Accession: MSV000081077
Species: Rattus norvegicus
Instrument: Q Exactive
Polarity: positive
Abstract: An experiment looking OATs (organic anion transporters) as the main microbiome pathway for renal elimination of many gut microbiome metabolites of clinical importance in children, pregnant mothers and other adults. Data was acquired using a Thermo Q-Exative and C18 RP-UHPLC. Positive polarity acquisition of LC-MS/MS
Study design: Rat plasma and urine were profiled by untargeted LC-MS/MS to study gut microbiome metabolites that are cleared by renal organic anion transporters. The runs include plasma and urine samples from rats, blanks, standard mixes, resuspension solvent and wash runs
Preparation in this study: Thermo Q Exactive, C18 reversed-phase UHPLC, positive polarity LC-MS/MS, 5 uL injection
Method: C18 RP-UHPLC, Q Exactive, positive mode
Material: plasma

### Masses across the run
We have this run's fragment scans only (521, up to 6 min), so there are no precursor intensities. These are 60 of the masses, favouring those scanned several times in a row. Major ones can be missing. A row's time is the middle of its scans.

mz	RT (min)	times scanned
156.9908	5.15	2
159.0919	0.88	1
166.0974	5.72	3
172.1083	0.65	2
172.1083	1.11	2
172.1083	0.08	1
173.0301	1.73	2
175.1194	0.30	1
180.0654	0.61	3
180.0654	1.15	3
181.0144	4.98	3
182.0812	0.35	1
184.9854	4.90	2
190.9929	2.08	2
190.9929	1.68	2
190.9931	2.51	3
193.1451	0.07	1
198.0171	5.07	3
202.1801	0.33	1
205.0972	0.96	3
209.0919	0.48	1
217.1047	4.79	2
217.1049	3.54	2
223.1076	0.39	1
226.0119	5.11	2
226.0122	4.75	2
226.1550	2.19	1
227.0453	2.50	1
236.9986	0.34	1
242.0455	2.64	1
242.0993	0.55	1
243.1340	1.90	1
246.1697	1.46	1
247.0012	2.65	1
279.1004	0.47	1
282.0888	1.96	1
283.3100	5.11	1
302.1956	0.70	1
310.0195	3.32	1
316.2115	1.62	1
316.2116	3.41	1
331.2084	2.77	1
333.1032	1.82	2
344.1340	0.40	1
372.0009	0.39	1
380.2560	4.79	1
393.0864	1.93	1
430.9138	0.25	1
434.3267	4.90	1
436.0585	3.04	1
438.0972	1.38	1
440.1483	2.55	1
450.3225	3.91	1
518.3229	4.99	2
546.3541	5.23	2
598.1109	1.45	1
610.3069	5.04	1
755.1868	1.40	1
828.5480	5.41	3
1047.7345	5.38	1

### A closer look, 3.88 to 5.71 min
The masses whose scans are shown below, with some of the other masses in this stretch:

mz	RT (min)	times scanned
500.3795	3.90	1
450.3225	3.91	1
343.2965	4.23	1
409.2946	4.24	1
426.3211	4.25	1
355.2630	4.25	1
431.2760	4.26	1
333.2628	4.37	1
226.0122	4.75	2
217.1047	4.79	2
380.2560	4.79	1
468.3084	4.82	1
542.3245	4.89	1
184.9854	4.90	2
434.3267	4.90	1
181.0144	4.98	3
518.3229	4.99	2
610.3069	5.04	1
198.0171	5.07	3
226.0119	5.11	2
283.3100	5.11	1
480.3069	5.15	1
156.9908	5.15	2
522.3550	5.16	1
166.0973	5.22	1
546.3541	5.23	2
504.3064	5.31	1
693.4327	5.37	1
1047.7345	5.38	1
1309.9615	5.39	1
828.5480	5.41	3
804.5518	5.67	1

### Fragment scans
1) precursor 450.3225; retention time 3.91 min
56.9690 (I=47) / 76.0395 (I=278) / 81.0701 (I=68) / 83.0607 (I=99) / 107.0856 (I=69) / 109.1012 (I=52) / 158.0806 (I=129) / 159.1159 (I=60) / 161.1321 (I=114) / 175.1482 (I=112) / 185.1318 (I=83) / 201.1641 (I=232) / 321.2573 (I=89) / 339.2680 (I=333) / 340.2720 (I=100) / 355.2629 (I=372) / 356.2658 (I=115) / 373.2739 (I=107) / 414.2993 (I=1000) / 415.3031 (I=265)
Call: Glycoursodeoxycholic acid, CC(CCC(=O)NCC(=O)O)C1CCC2C3C(O)CC4CC(O)CCC4(C)C3CCC12C or a close isomer (C26H43NO5, [M+H]+). (p = 0.92). Likely class: Steroids and steroid derivatives.
Fragment ions: 414.2993 C26H40NO3+ (loss of 2 H2O); 373.2739 C24H37O3+ (loss of C2H7NO2); 355.2629 C24H35O2+; 339.2680 C24H35O+; 321.2573 C24H33+; 201.1641 C15H21+; 185.1318 C14H17+; 175.1482 C13H19+; 161.1321 C12H17+; 158.0806 C7H12NO3+; 109.1012 C8H13+; 107.0856 C8H11+; 81.0701 C6H9+; 76.0395 C2H6NO2+

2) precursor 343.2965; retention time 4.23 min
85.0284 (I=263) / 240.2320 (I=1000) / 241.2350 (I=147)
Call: Lauramidopropyl betaine, CCCCCCCCCCCC(=O)NCCC[N+](C)(C)CC(=O)[O-] or a close isomer (C19H39N2O3, [M]+). (p = 0.97). Likely class: Carboxylic acids and derivatives.
Fragment ions: 240.2320 C15H30NO+ (loss of C4H9NO2); 85.0284 C4H5O2+

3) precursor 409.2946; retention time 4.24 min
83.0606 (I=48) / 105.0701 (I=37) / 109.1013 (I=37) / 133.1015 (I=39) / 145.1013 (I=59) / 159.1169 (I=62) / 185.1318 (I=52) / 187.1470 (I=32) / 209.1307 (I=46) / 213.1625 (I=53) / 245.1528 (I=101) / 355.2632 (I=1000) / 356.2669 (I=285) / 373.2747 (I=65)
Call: Formula C24H40O5, ion [M+H]+. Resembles cholic acid (C12CC(O)CCC1(C)C1CC(O)C3(C)C(C(C)CCC(=O)O)CCC3C1C(O)C2) but not peak for peak; possibly an isomer. (Steroids and steroid derivatives).
Fragment ions: 373.2747 C24H37O3+ (loss of 2 H2O); 355.2632 C24H35O2+ (loss of 3 H2O); 185.1318 C14H17+; 159.1169 C12H15+; 145.1013 C11H13+; 133.1015 C10H13+; 109.1013 C8H13+; 105.0701 C8H9+

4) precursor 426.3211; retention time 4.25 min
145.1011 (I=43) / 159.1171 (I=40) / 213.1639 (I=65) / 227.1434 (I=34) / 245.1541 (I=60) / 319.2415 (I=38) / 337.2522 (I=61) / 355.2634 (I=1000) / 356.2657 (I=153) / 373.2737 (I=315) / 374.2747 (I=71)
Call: Appears at about the same time as scan 3, and together they fit one molecule, C24H40O5, as [M+H]+ there and [M+NH4]+ here. cholic acid, C24H40O5, [M+NH4]+, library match (level 2). SMILES OC1CC2C(C(O)CC3CC(O)CCC32C)C2CCC(C(C)CCC(=O)O)C12C.
Fragment ions: 373.2737 C24H37O3+ (loss of 2 H2O + NH3); 355.2634 C24H35O2+; 337.2522 C24H33O+; 227.1434 C16H19O+; 213.1639 C16H21+; 159.1171 C12H15+; 145.1011 C11H13+

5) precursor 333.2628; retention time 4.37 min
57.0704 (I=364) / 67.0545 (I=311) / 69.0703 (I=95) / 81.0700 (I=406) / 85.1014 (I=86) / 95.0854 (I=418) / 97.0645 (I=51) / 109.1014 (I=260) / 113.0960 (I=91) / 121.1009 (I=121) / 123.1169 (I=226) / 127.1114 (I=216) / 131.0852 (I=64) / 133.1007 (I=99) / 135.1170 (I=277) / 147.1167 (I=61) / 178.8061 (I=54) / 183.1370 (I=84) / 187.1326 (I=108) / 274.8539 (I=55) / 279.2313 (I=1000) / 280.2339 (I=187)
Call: The ion is C18H37O5+. (p = 1.00). Likely class: Fatty Acyls.
Fragment ions: 279.2313 C18H31O2+ (loss of 3 H2O); 187.1326 C10H19O3+ (loss of C8H18O2); 183.1370 C11H19O2+; 147.1167 C11H15+; 135.1170 C10H15+; 133.1007 C10H13+; 131.0852 C10H11+; 127.1114 C8H15O+; 123.1169 C9H15+; 121.1009 C9H13+; 113.0960 C7H13O+; 109.1014 C8H13+; 97.0645 C6H9O+; 95.0854 C7H11+; 85.1014 C6H13+; 81.0700 C6H9+; 69.0703 C5H9+; 67.0545 C5H7+; 57.0704 C4H9+

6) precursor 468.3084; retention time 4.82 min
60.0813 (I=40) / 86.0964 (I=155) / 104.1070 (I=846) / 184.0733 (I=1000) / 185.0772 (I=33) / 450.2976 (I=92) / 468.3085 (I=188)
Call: Fragments are those of a lysophosphatidylcholine. Mass fits LPC 14:0, C22H46NO7P, as [M+H]+. Branching and the place of the chain on the backbone are not determined.
Fragment ions: 468.3085 precursor; 450.2976 C22H45NO6P+ (loss of H2O); 184.0733 C5H15NO4P+; 104.1070 C5H14NO+; 86.0964 C5H12N+

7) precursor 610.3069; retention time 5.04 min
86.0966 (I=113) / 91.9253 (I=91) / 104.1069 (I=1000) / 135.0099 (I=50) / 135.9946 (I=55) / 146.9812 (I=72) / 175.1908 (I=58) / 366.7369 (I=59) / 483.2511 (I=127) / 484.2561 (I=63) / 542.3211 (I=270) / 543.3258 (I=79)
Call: Fragments with one fitting formula: 104.1069 C5H14NO+, 86.0966 C5H12N+.

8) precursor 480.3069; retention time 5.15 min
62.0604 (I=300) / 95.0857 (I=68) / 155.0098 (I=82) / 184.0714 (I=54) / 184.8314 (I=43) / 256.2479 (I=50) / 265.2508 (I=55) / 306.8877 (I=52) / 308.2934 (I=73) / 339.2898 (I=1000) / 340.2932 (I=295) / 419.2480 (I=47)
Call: The ion is C23H47NO7P+. (p = 1.00). Likely class: Glycerophospholipids.
Fragment ions: 339.2898 C21H39O3+ (loss of C2H8NO4P); 155.0098 C3H8O5P+; 95.0857 C7H11+; 62.0604 C2H8NO+

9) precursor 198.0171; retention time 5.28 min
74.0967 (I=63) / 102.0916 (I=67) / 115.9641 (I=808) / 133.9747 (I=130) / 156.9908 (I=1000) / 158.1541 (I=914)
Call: No annotation.

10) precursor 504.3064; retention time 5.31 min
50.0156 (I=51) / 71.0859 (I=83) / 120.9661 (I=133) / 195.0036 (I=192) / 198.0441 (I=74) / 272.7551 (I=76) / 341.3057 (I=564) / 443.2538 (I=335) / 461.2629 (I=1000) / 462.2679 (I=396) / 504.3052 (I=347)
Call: Likely the lipid LPE 18:0 (C23H48NO7P, [M+Na]+). This scan alone may not settle the call. (p = 0.71).
Fragment ions: 504.3052 precursor; 461.2629 C21H43NaO7P+ (loss of C2H5N); 443.2538 C21H41NaO6P+ (loss of C2H7NO); 341.3057 C21H41O3+ (loss of C2H7NNaO4P); 195.0036 C3H9NaO6P+; 71.0859 C5H11+

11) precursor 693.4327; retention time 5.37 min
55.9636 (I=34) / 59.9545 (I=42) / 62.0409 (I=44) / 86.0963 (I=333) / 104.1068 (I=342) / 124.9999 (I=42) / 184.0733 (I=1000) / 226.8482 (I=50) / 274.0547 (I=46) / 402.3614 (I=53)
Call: Fragments with one fitting formula: 104.1068 C5H14NO+, 86.0963 C5H12N+.

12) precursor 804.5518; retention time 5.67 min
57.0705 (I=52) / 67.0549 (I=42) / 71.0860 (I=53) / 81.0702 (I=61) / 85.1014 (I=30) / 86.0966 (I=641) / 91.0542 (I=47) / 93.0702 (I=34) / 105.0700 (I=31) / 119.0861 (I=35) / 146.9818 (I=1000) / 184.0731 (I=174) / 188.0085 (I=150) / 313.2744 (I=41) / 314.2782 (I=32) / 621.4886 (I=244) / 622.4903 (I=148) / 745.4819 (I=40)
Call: C44H80NNaO8P+; most likely C44H80NO8P as [M+Na]+. No structure assigned. (p = 0.90). Likely class: Glycerophospholipids.
Fragment ions: 621.4886 C41H65O4+; 313.2744 C19H37O3+; 188.0085 C4H8NNaO4P+; 146.9818 C2H5NaO4P+; 91.0542 C7H7+; 86.0966 C5H12N+; 81.0702 C6H9+; 71.0860 C5H11+; 67.0549 C5H7+; 57.0705 C4H9+

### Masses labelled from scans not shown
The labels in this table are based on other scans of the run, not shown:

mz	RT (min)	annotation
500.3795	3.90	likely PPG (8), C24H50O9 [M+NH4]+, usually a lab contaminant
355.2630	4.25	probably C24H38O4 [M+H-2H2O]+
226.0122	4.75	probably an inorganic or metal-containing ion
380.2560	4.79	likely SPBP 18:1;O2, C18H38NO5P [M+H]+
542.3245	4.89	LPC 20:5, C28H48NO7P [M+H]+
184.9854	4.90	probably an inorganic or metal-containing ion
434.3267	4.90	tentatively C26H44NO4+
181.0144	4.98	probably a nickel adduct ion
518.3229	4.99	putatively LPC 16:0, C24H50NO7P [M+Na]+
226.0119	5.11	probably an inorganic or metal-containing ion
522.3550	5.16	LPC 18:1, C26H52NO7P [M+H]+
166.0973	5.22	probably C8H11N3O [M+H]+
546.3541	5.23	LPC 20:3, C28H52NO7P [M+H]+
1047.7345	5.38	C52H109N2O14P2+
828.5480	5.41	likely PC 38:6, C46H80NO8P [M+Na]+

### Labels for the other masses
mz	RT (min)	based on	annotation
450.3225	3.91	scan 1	Glycoursodeoxycholic acid or an isomer, C26H43NO5 [M+H]+
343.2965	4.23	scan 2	Lauramidopropyl betaine or an isomer, C19H39N2O3 [M]+, usually a lab contaminant
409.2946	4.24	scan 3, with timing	probably [M+H]+ of the molecule that gives 426.3211 (putatively cholic acid)
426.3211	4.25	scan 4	putatively cholic acid, C24H40O5 [M+NH4]+
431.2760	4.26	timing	probably [M+Na]+ of the molecule that gives 426.3211 (putatively cholic acid)
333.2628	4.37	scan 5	C18H37O5+
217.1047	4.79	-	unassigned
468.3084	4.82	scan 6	LPC 14:0, C22H46NO7P [M+H]+
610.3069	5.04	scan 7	unassigned
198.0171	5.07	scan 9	unassigned
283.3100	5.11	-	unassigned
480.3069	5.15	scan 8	C23H47NO7P+
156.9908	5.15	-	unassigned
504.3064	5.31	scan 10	likely LPE 18:0, C23H48NO7P [M+Na]+
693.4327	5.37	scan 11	unassigned
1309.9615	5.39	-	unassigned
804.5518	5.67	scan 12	probably C44H80NO8P [M+Na]+

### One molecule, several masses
- At 4.25 min, 3 masses probably come from one molecule, putatively cholic acid (C24H40O5): 426.3211 [M+NH4]+, 409.2946 [M+H]+ and 431.2760 [M+Na]+.